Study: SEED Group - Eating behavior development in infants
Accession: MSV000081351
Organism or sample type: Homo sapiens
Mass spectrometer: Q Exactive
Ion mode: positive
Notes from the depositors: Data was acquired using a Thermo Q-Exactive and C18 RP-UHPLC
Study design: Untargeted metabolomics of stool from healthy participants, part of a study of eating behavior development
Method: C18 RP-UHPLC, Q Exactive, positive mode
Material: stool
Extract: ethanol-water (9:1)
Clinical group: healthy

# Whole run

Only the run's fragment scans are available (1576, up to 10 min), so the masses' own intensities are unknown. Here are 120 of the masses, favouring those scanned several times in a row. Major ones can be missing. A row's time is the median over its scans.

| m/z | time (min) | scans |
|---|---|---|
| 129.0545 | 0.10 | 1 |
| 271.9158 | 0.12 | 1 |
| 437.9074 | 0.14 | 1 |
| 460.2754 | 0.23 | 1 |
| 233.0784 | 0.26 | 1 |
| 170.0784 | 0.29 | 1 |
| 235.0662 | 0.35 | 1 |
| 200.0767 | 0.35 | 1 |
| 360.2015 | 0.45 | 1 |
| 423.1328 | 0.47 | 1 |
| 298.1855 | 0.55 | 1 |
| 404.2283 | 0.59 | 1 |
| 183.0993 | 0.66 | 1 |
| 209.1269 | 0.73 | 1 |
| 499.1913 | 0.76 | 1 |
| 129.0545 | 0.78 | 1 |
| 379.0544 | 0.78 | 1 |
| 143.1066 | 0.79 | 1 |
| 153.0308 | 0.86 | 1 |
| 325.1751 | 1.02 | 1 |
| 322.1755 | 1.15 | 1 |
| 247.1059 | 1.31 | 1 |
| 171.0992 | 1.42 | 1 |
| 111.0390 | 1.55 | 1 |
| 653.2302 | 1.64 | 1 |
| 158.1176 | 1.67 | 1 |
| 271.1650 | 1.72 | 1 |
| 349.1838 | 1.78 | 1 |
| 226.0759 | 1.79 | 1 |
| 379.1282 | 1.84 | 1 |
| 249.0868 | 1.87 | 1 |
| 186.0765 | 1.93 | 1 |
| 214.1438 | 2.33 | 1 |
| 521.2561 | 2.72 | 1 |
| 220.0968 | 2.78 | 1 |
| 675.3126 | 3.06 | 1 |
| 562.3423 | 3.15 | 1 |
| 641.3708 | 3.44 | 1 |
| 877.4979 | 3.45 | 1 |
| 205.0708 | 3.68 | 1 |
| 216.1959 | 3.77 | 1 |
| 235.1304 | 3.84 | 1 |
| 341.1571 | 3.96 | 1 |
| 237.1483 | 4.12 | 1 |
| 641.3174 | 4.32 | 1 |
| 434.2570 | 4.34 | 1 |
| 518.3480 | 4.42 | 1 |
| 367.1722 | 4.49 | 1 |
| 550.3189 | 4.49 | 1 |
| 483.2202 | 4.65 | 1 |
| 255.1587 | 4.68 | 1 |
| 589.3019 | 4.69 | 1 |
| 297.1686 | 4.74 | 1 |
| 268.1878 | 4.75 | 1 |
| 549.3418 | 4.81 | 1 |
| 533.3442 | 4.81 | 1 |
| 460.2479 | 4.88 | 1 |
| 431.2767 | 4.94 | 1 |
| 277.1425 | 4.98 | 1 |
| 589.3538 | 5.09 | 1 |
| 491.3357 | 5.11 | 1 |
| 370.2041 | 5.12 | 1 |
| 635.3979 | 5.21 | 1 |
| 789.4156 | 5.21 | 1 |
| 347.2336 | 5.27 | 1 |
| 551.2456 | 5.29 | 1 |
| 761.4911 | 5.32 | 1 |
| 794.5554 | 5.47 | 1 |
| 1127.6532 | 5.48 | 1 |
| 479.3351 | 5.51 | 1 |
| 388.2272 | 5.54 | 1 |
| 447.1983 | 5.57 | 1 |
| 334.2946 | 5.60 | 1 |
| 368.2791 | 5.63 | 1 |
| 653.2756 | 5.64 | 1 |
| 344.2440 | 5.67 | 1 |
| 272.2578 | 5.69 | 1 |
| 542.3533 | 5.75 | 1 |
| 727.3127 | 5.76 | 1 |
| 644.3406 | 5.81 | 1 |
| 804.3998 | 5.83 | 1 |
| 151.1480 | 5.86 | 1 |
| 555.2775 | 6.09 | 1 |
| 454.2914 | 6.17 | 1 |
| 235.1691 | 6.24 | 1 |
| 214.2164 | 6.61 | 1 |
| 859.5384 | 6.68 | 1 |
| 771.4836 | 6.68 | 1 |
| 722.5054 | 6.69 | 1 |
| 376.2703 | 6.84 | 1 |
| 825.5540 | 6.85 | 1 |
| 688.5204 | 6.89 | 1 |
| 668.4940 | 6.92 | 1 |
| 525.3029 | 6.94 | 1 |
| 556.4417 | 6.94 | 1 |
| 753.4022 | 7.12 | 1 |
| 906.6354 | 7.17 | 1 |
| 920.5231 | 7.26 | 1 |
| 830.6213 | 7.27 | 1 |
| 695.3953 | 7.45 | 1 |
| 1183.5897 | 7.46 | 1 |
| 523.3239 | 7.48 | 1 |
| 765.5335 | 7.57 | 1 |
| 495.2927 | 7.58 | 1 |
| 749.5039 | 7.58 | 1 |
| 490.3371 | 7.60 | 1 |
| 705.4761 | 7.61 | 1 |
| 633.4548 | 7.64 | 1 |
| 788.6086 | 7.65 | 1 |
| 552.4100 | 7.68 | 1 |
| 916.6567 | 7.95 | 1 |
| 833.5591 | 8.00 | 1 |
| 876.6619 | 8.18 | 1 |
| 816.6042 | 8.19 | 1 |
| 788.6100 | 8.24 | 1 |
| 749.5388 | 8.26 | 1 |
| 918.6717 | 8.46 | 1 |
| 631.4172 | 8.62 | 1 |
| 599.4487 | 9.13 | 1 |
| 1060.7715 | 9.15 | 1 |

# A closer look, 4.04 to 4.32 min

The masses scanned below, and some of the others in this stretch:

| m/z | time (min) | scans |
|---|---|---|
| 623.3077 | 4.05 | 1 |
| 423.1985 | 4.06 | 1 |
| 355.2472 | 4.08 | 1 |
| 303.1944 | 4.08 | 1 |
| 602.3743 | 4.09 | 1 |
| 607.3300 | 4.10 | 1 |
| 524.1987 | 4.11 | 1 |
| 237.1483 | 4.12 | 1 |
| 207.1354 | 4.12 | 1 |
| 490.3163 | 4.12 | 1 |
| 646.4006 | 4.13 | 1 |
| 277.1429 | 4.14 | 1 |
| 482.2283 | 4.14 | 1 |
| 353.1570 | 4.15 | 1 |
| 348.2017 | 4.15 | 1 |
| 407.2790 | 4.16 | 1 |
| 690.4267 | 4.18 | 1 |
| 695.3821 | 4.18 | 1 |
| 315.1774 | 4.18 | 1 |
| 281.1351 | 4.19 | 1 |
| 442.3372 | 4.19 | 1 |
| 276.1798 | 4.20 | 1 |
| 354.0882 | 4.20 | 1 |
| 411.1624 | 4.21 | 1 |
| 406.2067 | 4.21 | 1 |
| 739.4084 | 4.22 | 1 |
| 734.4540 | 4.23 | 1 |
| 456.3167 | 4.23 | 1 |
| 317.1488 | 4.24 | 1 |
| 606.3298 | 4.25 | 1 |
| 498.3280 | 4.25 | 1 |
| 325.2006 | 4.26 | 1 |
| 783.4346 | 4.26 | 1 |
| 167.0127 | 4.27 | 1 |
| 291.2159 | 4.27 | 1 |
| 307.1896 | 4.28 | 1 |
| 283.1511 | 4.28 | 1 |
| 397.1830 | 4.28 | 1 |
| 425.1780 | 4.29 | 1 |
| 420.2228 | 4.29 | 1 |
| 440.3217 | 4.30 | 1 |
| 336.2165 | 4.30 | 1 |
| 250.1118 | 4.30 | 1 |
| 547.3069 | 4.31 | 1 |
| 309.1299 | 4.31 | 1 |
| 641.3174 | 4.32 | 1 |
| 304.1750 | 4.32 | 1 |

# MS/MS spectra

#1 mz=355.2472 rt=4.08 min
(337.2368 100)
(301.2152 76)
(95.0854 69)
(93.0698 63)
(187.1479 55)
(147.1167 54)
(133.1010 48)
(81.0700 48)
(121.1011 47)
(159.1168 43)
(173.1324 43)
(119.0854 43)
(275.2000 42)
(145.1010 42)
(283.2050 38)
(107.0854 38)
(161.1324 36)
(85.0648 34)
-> [M+H]+ of C20H34O5; a weak lead is CC1CCC2(CO)C(C(=O)O)=CCCC2C1(C)CCC(CO)CCO or something close to it. Estimated probability 0.50.
Peak assignments:
- m/z 81.0700 C6H9+
- m/z 85.0648 C5H9O+
- m/z 93.0698 C7H9+
- m/z 95.0854 C7H11+
- m/z 107.0854 C8H11+
- m/z 119.0854 C9H11+
- m/z 121.1011 C9H13+
- m/z 145.1010 C11H13+
- m/z 147.1167 C11H15+
- m/z 159.1168 C12H15+
- m/z 161.1324 C12H17+
- m/z 173.1324 C13H17+
- m/z 187.1479 C14H19+
- m/z 275.2000 C18H27O2+
- m/z 283.2050 C20H27O+
- m/z 301.2152 C20H29O2+ loss of 3 H2O
- m/z 337.2368 C20H33O4+ loss of H2O
Ranked candidates for C20H34O5 [M+H]+:
- CC1CCC2(CO)C(C(=O)O)=CCCC2C1(C)CCC(CO)CCO: 15%
- none of these: 85%

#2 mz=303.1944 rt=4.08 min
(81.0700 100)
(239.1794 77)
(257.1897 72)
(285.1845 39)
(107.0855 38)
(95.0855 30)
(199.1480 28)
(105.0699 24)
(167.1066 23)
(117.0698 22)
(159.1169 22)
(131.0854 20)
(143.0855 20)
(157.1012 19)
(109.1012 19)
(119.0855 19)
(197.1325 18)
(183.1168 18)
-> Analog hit: a known compound | C=C1CCC2C(C)(C(=O)O)CCCC2(C)C1CCC(=CCO)CO | [M+H-H2O]+ | delta -16.0313 | -CH4. Ion formula C19H27O3+. The scaffold is a hypothesis.
Peak assignments:
- m/z 81.0700 C6H9+
- m/z 95.0855 C7H11+
- m/z 105.0699 C8H9+
- m/z 107.0855 C8H11+
- m/z 109.1012 C8H13+
- m/z 117.0698 C9H9+
- m/z 119.0855 C9H11+
- m/z 131.0854 C10H11+
- m/z 143.0855 C11H11+
- m/z 157.1012 C12H13+
- m/z 159.1169 C12H15+
- m/z 183.1168 C14H15+
- m/z 197.1325 C15H17+
- m/z 199.1480 C15H19+
- m/z 239.1794 C18H23+ loss of CH2O2 + H2O
- m/z 257.1897 C18H25O+ loss of CH2O2
- m/z 285.1845 C19H25O2+ loss of H2O

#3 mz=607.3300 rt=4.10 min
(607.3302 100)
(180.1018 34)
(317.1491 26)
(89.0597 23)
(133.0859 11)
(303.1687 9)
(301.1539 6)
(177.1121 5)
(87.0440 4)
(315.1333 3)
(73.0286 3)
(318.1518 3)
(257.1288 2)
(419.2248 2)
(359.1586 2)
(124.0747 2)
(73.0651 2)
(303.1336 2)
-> Best ion formula, uncertain: C29H51O13+. This scan alone may not settle the call.

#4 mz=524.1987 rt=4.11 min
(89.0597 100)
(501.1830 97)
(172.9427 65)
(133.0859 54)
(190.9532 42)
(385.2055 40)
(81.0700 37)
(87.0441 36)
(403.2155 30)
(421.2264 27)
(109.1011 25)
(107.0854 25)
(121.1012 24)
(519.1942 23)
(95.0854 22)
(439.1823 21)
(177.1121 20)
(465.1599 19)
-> By mass alone: 121.1012 C9H13+, 109.1011 C8H13+, 107.0854 C8H11+, 95.0854 C7H11+, 89.0597 C4H9O2+, 87.0441 C4H7O2+, 81.0700 C6H9+. Often a marker: 89.0597 (polyethylene glycol unit); isomers are possible. No formula scored well. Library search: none.

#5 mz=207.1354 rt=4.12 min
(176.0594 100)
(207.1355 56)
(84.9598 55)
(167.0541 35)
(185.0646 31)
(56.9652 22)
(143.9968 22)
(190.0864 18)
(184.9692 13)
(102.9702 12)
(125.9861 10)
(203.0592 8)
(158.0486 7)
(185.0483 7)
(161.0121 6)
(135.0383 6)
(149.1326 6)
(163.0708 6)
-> Composition C11H20NaO2+; not identified further. This ion alone may not settle the call. Much of the strong signal is not assigned to this ion.

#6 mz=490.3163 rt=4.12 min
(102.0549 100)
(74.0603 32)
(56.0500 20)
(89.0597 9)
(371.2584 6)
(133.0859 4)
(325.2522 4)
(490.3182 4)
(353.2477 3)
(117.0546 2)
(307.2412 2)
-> Best ion formula, uncertain: C28H44NO6+. Estimated probability 0.58.
Peak assignments:
- m/z 56.0500 C3H6N+
- m/z 74.0603 C3H8NO+
- m/z 102.0549 C4H8NO2+
- m/z 371.2584 C24H35O3+
- m/z 490.3182 C28H44NO6+ (precursor)

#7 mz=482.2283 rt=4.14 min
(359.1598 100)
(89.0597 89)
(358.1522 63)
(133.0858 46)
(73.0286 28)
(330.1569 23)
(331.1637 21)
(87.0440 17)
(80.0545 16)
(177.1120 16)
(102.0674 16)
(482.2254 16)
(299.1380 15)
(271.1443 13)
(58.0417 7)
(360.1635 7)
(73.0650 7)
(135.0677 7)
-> By mass alone: 89.0597 C4H9O2+, 87.0440 C4H7O2+, 73.0650 C4H9O+, 73.0286 C3H5O2+. Often a marker: 89.0597 (polyethylene glycol unit); isomers are possible. Tentative formulas, best first: C26H32N3O6+ 0.30. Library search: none.

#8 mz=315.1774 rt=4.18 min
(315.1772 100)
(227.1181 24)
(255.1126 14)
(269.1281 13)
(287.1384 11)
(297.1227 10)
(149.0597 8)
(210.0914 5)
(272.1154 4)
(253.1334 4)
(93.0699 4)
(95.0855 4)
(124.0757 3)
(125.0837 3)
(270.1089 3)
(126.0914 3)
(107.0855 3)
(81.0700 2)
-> Reads as calcium adduct ion (CaC14H31N2OS+). Estimated probability 0.59.

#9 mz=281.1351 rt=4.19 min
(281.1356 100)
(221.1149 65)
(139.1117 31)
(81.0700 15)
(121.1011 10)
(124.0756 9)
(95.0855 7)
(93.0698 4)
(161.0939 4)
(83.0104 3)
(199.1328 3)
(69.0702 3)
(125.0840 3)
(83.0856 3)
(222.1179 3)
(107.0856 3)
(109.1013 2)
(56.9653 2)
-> Likely formula C13H22O5 ([M+Na]+, ion C13H22NaO5+). This ion alone may not settle the call. Estimated probability 0.90.
Peak assignments:
- m/z 69.0702 C5H9+
- m/z 81.0700 C6H9+
- m/z 83.0104 C2H4NaO2+
- m/z 83.0856 C6H11+
- m/z 93.0698 C7H9+
- m/z 95.0855 C7H11+
- m/z 107.0856 C8H11+
- m/z 121.1011 C9H13+
- m/z 139.1117 C9H15O+
- m/z 161.0939 C9H14NaO+
- m/z 199.1328 C11H19O3+ loss of C2H3NaO2
- m/z 221.1149 C11H18NaO3+ loss of C2H4O2
- m/z 281.1356 C13H22NaO5+ (precursor)

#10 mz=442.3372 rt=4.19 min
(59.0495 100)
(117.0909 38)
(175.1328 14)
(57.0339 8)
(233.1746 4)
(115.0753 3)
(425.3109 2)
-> [M+NH4]+ of C21H44O8, probably PPG (7), CC(O)COC(C)COC(C)COC(C)COC(C)COC(C)COC(C)CO. Estimated probability 0.86. Class: Organooxygen compounds.
Peak assignments:
- m/z 57.0339 C3H5O+
- m/z 59.0495 C3H7O+
- m/z 117.0909 C6H13O2+
- m/z 175.1328 C9H19O3+
Ranked candidates for C21H44O8 [M+NH4]+:
- PPG (7), CC(O)COC(C)COC(C)COC(C)COC(C)COC(C)COC(C)CO: 86%
- CC(O)COCC(C)OCC(C)OCC(C)OCC(C)OCC(C)OCC(C)O: 3%
- none of these: 11%

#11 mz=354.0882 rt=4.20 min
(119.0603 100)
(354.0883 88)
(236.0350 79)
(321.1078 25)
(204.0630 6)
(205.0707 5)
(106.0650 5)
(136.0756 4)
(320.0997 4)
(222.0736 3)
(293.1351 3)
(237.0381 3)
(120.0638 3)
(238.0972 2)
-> [M+H]+ of C16H14F3N3OS, probably Cc1c(OCC(F)(F)F)ccnc1CSc1nc2ccccc2[nH]1. Estimated probability 0.82. Class: Benzimidazoles.
Peak assignments:
- m/z 106.0650 C7H8N+
- m/z 119.0603 C7H7N2+
- m/z 136.0756 C8H10NO+
- m/z 321.1078 C16H14F3N3O+•
- m/z 354.0883 C16H15F3N3OS+ (precursor)
Ranked candidates for C16H14F3N3OS [M+H]+:
- Cc1c(OCC(F)(F)F)ccnc1CSc1nc2ccccc2[nH]1: 82%
- none of these: 18%

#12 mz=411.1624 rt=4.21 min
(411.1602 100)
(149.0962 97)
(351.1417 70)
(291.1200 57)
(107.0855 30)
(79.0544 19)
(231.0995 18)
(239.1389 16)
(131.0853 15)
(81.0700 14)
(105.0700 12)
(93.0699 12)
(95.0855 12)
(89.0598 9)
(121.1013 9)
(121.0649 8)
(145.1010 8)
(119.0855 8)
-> Likely formula C18H28O9 ([M+Na]+, ion C18H28NaO9+). Estimated probability 0.91.
Peak assignments:
- m/z 79.0544 C6H7+
- m/z 81.0700 C6H9+
- m/z 89.0598 C4H9O2+
- m/z 93.0699 C7H9+
- m/z 95.0855 C7H11+
- m/z 105.0700 C8H9+
- m/z 107.0855 C8H11+
- m/z 119.0855 C9H11+
- m/z 121.0649 C8H9O+
- m/z 121.1013 C9H13+
- m/z 131.0853 C10H11+
- m/z 145.1010 C11H13+
- m/z 149.0962 C10H13O+
- m/z 231.0995 C12H16NaO3+
- m/z 291.1200 C14H20NaO5+
- m/z 351.1417 C16H24NaO7+ loss of C2H4O2
- m/z 411.1602 C18H28NaO9+ (precursor)

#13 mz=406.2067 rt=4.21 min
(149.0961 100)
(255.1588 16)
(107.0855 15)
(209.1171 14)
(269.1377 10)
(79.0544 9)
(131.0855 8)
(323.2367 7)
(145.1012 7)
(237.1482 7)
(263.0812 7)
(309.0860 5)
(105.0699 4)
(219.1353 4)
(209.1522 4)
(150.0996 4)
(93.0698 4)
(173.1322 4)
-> Comes out with scan 12, and the two masses fit one molecule, C18H28O9, as [M+Na]+ there and [M+NH4]+ here. That would make the ion C18H32NO9+.
Peak assignments:
- m/z 79.0544 C6H7+
- m/z 105.0699 C8H9+
- m/z 107.0855 C8H11+
- m/z 131.0855 C10H11+
- m/z 145.1012 C11H13+
- m/z 149.0961 C10H13O+
- m/z 209.1171 C12H17O3+
- m/z 237.1482 C14H21O3+
- m/z 255.1588 C14H23O4+
- m/z 269.1377 C14H21O5+
Ranked candidates for C18H28O9 [M+NH4]+:
- CC(=O)OCC(OC(C)=O)C1(C)CCC(C(C)(COC(C)=O)OC(C)=O)O1: 11%
- none of these: 89%

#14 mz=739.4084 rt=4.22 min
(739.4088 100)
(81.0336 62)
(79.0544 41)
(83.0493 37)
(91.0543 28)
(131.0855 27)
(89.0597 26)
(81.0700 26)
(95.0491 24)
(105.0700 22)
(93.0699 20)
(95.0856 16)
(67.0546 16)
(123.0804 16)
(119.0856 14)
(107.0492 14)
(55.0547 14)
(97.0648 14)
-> Likely formula C33H64O16 ([M+Na]+, ion C33H64NaO16+). This ion alone may not settle the call. Estimated probability 0.82.
Peak assignments:
- m/z 55.0547 C4H7+
- m/z 67.0546 C5H7+
- m/z 79.0544 C6H7+
- m/z 81.0336 C5H5O+
- m/z 81.0700 C6H9+
- m/z 83.0493 C5H7O+
- m/z 89.0597 C4H9O2+
- m/z 91.0543 C7H7+
- m/z 93.0699 C7H9+
- m/z 95.0491 C6H7O+
- m/z 95.0856 C7H11+
- m/z 97.0648 C6H9O+
- m/z 105.0700 C8H9+
- m/z 107.0492 C7H7O+
- m/z 119.0856 C9H11+
- m/z 123.0804 C8H11O+
- m/z 131.0855 C10H11+
- m/z 739.4088 C33H64NaO16+ (precursor)

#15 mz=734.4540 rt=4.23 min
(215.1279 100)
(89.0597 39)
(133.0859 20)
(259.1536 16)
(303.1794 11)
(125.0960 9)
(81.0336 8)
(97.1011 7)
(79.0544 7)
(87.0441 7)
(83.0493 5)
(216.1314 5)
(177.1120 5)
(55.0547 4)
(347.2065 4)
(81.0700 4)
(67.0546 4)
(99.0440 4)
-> Appears at about the same time as scan 14, and the two masses fit one molecule, C33H64O16, as [M+Na]+ there and [M+NH4]+ here. The ion is then C33H68NO16+.
Peak assignments:
- m/z 55.0547 C4H7+
- m/z 67.0546 C5H7+
- m/z 79.0544 C6H7+
- m/z 81.0336 C5H5O+
- m/z 81.0700 C6H9+
- m/z 83.0493 C5H7O+
- m/z 87.0441 C4H7O2+
- m/z 89.0597 C4H9O2+
- m/z 97.1011 C7H13+
- m/z 125.0960 C8H13O+
- m/z 177.1120 C8H17O4+
- m/z 215.1279 C11H19O4+
- m/z 259.1536 C13H23O5+
- m/z 303.1794 C15H27O6+
- m/z 347.2065 C17H31O7+

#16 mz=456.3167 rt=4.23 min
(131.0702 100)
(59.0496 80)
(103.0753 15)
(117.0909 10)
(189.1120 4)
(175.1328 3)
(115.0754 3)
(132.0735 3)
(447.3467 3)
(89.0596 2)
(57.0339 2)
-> Likely formula C21H42O9 ([M+NH4]+, ion C21H46NO9+). Estimated probability 0.99.
Peak assignments:
- m/z 59.0496 C3H7O+
- m/z 103.0753 C5H11O2+
- m/z 117.0909 C6H13O2+
- m/z 131.0702 C6H11O3+
Ranked candidates for C21H42O9 [M+NH4]+:
- CC(O)COC(C)COC(C)COC(C)COC(C)COC(C)COC(C)C(=O)O (in silico): 15%
- CC(O)COC(C)COC(C)COC(C)COC(C)COC(C)COCCC(=O)O: 5%
- none of these: 80%

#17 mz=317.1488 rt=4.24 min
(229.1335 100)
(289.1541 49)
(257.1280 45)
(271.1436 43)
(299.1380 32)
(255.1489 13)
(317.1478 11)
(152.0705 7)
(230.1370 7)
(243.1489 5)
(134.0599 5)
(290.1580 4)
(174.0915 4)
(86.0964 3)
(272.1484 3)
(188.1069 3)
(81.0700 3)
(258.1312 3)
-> Likely formula C17H20N2O4 ([M+H]+, ion C17H21N2O4+). Estimated probability 0.85.
Peak assignments:
- m/z 134.0599 C8H8NO+
- m/z 152.0705 C8H10NO2+
- m/z 229.1335 C14H17N2O+ loss of C3H4O3
- m/z 243.1489 C15H19N2O+ loss of C2H2O3
- m/z 255.1489 C16H19N2O+ loss of CH2O3
- m/z 257.1280 C15H17N2O2+ loss of C2H4O2
- m/z 271.1436 C16H19N2O2+ loss of CH2O2
- m/z 289.1541 C16H21N2O3+ loss of CO
- m/z 299.1380 C17H19N2O3+ loss of H2O
- m/z 317.1478 C17H21N2O4+ (precursor)
Ranked candidates for C17H20N2O4 [M+H]+:
- CCC1=C(C)C(=O)NC1=Cc1[nH]c(C=O)c(CCC(=O)O)c1C (in silico): 11%
- CCC1=C(C)C(=Cc2[nH]c(C=O)c(CCC(=O)O)c2C)NC1=O (in silico): 5%
- none of these: 84%

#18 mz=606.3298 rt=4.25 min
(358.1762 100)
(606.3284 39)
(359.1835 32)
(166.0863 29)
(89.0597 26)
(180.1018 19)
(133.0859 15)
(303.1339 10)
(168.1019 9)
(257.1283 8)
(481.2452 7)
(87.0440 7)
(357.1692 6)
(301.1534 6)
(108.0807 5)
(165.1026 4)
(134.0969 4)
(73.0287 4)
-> By mass alone: 108.0807 C7H10N+, 89.0597 C4H9O2+, 87.0440 C4H7O2+. Often a marker: 89.0597 (polyethylene glycol unit); isomers are possible. No formula scored well. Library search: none.

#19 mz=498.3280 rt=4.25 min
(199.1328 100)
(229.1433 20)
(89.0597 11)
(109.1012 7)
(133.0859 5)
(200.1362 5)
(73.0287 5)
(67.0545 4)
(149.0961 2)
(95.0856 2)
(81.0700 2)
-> Likely formula C23H44O10 ([M+NH4]+, ion C23H48NO10+). Estimated probability 0.83.
Peak assignments:
- m/z 67.0545 C5H7+
- m/z 73.0287 C3H5O2+
- m/z 89.0597 C4H9O2+
- m/z 109.1012 C8H13+
- m/z 199.1328 C11H19O3+
- m/z 229.1433 C12H21O4+

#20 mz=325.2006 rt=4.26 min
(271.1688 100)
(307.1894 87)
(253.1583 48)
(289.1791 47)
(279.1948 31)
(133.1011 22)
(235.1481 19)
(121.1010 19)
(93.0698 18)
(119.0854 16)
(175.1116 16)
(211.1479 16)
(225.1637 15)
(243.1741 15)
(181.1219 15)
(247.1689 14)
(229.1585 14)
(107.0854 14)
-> Likely formula C18H28O5 ([M+H]+, ion C18H29O5+). Estimated probability 0.82.
Peak assignments:
- m/z 93.0698 C7H9+
- m/z 107.0854 C8H11+
- m/z 119.0854 C9H11+
- m/z 121.1010 C9H13+
- m/z 175.1116 C12H15O+
- m/z 181.1219 C11H17O2+
- m/z 211.1479 C16H19+
- m/z 225.1637 C17H21+
- m/z 229.1585 C16H21O+
- m/z 235.1481 C18H19+
- m/z 243.1741 C17H23O+
- m/z 247.1689 C16H23O2+ loss of C2H6O3
- m/z 253.1583 C18H21O+
- m/z 271.1688 C18H23O2+ loss of 3 H2O
- m/z 279.1948 C17H27O3+ loss of CH2O2
- m/z 289.1791 C18H25O3+ loss of 2 H2O
- m/z 307.1894 C18H27O4+ loss of H2O

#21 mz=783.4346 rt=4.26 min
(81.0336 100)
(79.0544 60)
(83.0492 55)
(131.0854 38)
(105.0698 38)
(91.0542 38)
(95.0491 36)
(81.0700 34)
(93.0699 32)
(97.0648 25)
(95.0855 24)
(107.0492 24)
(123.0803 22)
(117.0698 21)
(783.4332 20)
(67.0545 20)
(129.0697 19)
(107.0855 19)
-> Likely formula C35H68O17 ([M+Na]+, ion C35H68NaO17+). This ion alone may not settle the call. Estimated probability 0.80.
Peak assignments:
- m/z 67.0545 C5H7+
- m/z 79.0544 C6H7+
- m/z 81.0336 C5H5O+
- m/z 81.0700 C6H9+
- m/z 83.0492 C5H7O+
- m/z 91.0542 C7H7+
- m/z 93.0699 C7H9+
- m/z 95.0491 C6H7O+
- m/z 95.0855 C7H11+
- m/z 97.0648 C6H9O+
- m/z 105.0698 C8H9+
- m/z 107.0492 C7H7O+
- m/z 107.0855 C8H11+
- m/z 117.0698 C9H9+
- m/z 123.0803 C8H11O+
- m/z 129.0697 C10H9+
- m/z 131.0854 C10H11+
- m/z 783.4332 C35H68NaO17+ (precursor)

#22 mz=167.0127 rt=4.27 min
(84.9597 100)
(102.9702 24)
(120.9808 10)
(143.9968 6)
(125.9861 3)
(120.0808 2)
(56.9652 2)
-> Likely inorganic or metal-containing ion. Estimated probability 0.80.

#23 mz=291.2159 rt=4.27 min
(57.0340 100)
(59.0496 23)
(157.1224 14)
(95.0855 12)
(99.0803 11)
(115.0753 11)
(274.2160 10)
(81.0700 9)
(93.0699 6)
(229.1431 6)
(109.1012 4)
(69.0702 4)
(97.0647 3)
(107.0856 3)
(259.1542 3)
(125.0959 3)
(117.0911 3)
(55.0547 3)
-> Likely formula C15H30O5 ([M+H]+, ion C15H31O5+). Estimated probability 0.81.
Peak assignments:
- m/z 57.0340 C3H5O+
- m/z 59.0496 C3H7O+
- m/z 81.0700 C6H9+
- m/z 93.0699 C7H9+
- m/z 95.0855 C7H11+
- m/z 99.0803 C6H11O+
- m/z 115.0753 C6H11O2+
- m/z 157.1224 C9H17O2+
- m/z 229.1431 C12H21O4+
Ranked candidates for C15H30O5 [M+H]+:
- C=CCOCC(C)OCC(C)OCC(C)OCC(C)O: 38%
- 2-[2-[2-(2-prop-2-enoxypropoxy)propoxy]propoxy]propan-1-ol, C=CCOC(C)COC(C)COC(C)COC(C)CO: 23%
- C=CCOCC(CC)(CO)COCC(CC)(CO)CO: 3%
- none of these: 36%

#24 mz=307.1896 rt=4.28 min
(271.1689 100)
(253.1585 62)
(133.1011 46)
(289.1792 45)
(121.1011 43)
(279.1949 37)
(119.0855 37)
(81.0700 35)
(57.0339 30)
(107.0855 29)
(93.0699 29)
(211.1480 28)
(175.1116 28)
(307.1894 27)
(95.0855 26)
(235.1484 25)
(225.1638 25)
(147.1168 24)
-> Comes out with scan 20, and the two masses fit one molecule, C18H28O5, as [M+H]+ there and [M+H-H2O]+ here. The ion is then C18H27O4+.
Peak assignments:
- m/z 57.0339 C3H5O+
- m/z 81.0700 C6H9+
- m/z 93.0699 C7H9+
- m/z 95.0855 C7H11+
- m/z 107.0855 C8H11+
- m/z 119.0855 C9H11+
- m/z 121.1011 C9H13+
- m/z 147.1168 C11H15+
- m/z 175.1116 C12H15O+
- m/z 211.1480 C16H19+
- m/z 225.1638 C17H21+
- m/z 235.1484 C18H19+
- m/z 253.1585 C18H21O+ loss of 3 H2O
- m/z 271.1689 C18H23O2+ loss of 2 H2O
- m/z 279.1949 C17H27O3+ loss of CO
- m/z 289.1792 C18H25O3+ loss of H2O
- m/z 307.1894 C18H27O4+ (precursor)

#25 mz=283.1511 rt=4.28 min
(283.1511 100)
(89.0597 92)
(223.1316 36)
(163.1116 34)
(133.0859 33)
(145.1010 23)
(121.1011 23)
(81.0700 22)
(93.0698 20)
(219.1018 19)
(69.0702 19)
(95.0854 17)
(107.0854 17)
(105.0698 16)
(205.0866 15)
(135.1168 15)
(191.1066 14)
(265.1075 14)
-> Best ion formula, uncertain: C13H24NaO5+. This scan alone may not settle the call. Estimated probability 0.81.
Peak assignments:
- m/z 69.0702 C5H9+
- m/z 81.0700 C6H9+
- m/z 89.0597 C4H9O2+
- m/z 93.0698 C7H9+
- m/z 95.0854 C7H11+
- m/z 105.0698 C8H9+
- m/z 107.0854 C8H11+
- m/z 121.1011 C9H13+
- m/z 135.1168 C10H15+
- m/z 145.1010 C11H13+
- m/z 163.1116 C11H15O+
- m/z 191.1066 C12H15O2+
- m/z 223.1316 C11H20NaO3+ loss of C2H4O2
- m/z 283.1511 C13H24NaO5+ (precursor)

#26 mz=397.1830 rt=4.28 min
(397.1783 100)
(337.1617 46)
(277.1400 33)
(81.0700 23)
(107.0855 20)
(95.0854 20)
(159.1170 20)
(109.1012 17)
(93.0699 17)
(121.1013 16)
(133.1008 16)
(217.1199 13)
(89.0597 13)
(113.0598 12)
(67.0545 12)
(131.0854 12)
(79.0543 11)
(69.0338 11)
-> Mass differences fit C2H4O2 to 337.1617, C6H12O6 to 217.1199. By mass alone: 159.1170 C12H15+, 131.0854 C10H11+, 121.1013 C9H13+, 113.0598 C6H9O2+, 109.1012 C8H13+, 107.0855 C8H11+, 95.0854 C7H11+, 93.0699 C7H9+, 89.0597 C4H9O2+, 81.0700 C6H9+, 79.0543 C6H7+, 69.0338 C4H5O+, 67.0545 C5H7+. Often a marker: 89.0597 (polyethylene glycol unit); isomers are possible. No formula scored well. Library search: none.

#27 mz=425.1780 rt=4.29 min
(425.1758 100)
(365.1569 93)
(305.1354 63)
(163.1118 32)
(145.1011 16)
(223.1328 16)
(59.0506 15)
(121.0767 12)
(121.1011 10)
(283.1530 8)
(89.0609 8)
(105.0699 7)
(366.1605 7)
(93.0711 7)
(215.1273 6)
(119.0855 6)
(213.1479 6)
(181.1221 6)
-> Likely formula C19H30O9 ([M+Na]+, ion C19H30NaO9+). Estimated probability 0.96.
Peak assignments:
- m/z 105.0699 C8H9+
- m/z 119.0855 C9H11+
- m/z 121.1011 C9H13+
- m/z 145.1011 C11H13+
- m/z 163.1118 C11H15O+
- m/z 181.1221 C11H17O2+
- m/z 213.1479 C12H21O3+
- m/z 215.1273 C11H19O4+
- m/z 223.1328 C13H19O3+
- m/z 305.1354 C15H22NaO5+
- m/z 365.1569 C17H26NaO7+ loss of C2H4O2
- m/z 425.1758 C19H30NaO9+ (precursor)
Ranked candidates for C19H30O9 [M+Na]+:
- CCC(OC(C)=O)C(C)C1OC(OC(C)=O)(C(=O)OC)CC(OC(C)=O)C1C: 7%
- CC(=O)OCC(OC(C)=O)C(OC(C)=O)C1OC(C)(C)CC(OC(C)=O)C1C: 5%
- CCC(OC(C)=O)C(OC(C)=O)C1OC(C)(C(=O)OC)CC(OC(C)=O)C1C: 4%
- CCC(OC(C)=O)C(OC(C)=O)C1OC(OC(C)=O)(C(=O)OC)CC(C)C1C: 4%
- none of these: 80%

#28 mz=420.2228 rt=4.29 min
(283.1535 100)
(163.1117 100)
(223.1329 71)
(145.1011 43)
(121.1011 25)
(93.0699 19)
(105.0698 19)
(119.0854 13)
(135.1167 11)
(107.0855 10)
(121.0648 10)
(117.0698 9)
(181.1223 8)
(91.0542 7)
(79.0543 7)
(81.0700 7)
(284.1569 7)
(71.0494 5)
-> Comes out with scan 27, and the two masses fit one molecule, C19H30O9, as [M+Na]+ there and [M+NH4]+ here. That would make the ion C19H34NO9+.
Peak assignments:
- m/z 71.0494 C4H7O+
- m/z 79.0543 C6H7+
- m/z 81.0700 C6H9+
- m/z 91.0542 C7H7+
- m/z 93.0699 C7H9+
- m/z 105.0698 C8H9+
- m/z 107.0855 C8H11+
- m/z 117.0698 C9H9+
- m/z 119.0854 C9H11+
- m/z 121.0648 C8H9O+
- m/z 121.1011 C9H13+
- m/z 135.1167 C10H15+
- m/z 145.1011 C11H13+
- m/z 163.1117 C11H15O+
- m/z 181.1223 C11H17O2+
- m/z 223.1329 C13H19O3+
- m/z 283.1535 C15H23O5+
Ranked candidates for C19H30O9 [M+NH4]+:
- CC(=O)OCC(OC(C)=O)C(OC(C)=O)C1OC(C)(C)CC(OC(C)=O)C1C: 7%
- CCC(OC(C)=O)C(C)C1OC(OC(C)=O)(C(=O)OC)CC(OC(C)=O)C1C: 3%
- none of these: 90%

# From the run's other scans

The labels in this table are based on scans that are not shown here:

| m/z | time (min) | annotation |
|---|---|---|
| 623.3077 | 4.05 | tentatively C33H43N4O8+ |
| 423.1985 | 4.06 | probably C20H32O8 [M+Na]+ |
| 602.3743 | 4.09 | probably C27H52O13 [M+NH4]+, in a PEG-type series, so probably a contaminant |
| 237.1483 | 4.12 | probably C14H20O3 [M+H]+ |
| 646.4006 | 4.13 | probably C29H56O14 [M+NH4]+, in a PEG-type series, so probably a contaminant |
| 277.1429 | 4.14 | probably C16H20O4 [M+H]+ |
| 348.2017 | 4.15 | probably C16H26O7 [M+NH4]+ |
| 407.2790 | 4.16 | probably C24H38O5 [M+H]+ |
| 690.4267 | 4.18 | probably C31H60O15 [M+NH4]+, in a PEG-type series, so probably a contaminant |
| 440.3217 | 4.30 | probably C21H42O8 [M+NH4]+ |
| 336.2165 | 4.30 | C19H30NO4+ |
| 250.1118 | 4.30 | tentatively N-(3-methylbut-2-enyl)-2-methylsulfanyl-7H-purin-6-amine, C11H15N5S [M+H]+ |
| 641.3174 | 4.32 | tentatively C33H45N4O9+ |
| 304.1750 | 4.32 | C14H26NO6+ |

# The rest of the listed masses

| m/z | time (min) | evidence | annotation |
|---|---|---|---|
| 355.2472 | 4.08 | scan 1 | tentatively CC1CCC2(CO)C(C(=O)O)=CCCC2C1(C)CCC(CO)CCO or an isomer, C20H34O5 [M+H]+ |
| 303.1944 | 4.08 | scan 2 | C19H27O3+ |
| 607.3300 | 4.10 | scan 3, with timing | tentatively C29H51O13+, though it may just be [M+Na]+ of the molecule that gives 602.3743 (C27H52O13) |
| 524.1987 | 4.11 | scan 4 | unassigned |
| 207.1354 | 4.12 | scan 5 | probably C11H20NaO2+ (the spectrum may be mixed) |
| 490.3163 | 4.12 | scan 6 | tentatively C28H44NO6+ |
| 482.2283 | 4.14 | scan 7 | unassigned |
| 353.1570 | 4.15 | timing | probably [M+Na]+ of the molecule that gives 348.2017 (C16H26O7) |
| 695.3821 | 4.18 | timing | probably [M+Na]+ of the molecule that gives 690.4267 (C31H60O15), in a PEG-type series, so probably a contaminant |
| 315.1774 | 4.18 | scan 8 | probably a calcium adduct ion |
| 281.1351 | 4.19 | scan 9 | probably C13H22O5 [M+Na]+ |
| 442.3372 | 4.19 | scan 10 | likely PPG (7), C21H44O8 [M+NH4]+, usually a lab contaminant |
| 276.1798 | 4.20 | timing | probably [M+NH4]+ of the molecule that gives 281.1351 (C13H22O5) |
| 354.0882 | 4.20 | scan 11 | likely Cc1c(OCC(F)(F)F)ccnc1CSc1nc2ccccc2[nH]1, C16H14F3N3OS [M+H]+ |
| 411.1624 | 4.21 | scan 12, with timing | probably [M+Na]+ of the molecule that gives 406.2067 (C18H28O9) |
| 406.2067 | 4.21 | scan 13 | probably C18H28O9 [M+NH4]+ |
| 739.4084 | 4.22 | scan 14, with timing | probably [M+Na]+ of the molecule that gives 734.4540 (C33H64O16), in a PEG-type series, so probably a contaminant |
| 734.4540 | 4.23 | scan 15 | probably C33H64O16 [M+NH4]+, in a PEG-type series, so probably a contaminant |
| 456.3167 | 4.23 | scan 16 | probably C21H42O9 [M+NH4]+ |
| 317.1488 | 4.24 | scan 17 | probably C17H20N2O4 [M+H]+ |
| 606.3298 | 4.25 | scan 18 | unassigned |
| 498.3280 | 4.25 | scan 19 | probably C23H44O10 [M+NH4]+ |
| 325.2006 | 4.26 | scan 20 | probably C18H28O5 [M+H]+ |
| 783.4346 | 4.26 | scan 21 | probably C35H68O17 [M+Na]+ |
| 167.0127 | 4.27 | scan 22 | probably an inorganic or metal-containing ion |
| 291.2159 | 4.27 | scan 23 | probably C15H30O5 [M+H]+ |
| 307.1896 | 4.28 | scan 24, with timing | probably [M+H-H2O]+ of the molecule that gives 325.2006 (C18H28O5) |
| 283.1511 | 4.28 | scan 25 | tentatively C13H24NaO5+ |
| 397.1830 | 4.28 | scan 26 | unassigned |
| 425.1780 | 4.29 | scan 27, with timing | probably [M+Na]+ of the molecule that gives 420.2228 (C19H30O9) |
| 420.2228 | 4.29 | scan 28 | probably C19H30O9 [M+NH4]+ |
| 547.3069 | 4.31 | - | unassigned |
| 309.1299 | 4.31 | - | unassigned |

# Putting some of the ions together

- At 4.15 min, 2 masses probably come from one molecule, C16H26O7: 348.2017 [M+NH4]+ and 353.1570 [M+Na]+.
- At 4.18 min, 2 masses probably come from one molecule, C31H60O15, in a PEG-type series, so probably a contaminant: 690.4267 [M+NH4]+ and 695.3821 [M+Na]+.
- At 4.19 min, 2 masses probably come from one molecule, C13H22O5: 281.1351 [M+Na]+ and 276.1798 [M+NH4]+.
- At 4.21 min, 2 masses probably come from one molecule, C18H28O9: 406.2067 [M+NH4]+ and 411.1624 [M+Na]+.
- At 4.23 min, 2 masses probably come from one molecule, C33H64O16, in a PEG-type series, so probably a contaminant: 734.4540 [M+NH4]+ and 739.4084 [M+Na]+.
- At 4.26 min, 2 masses probably come from one molecule, C18H28O5: 325.2006 [M+H]+ and 307.1896 [M+H-H2O]+.
- At 4.29 min, 2 masses probably come from one molecule, C19H30O9: 420.2228 [M+NH4]+ and 425.1780 [M+Na]+.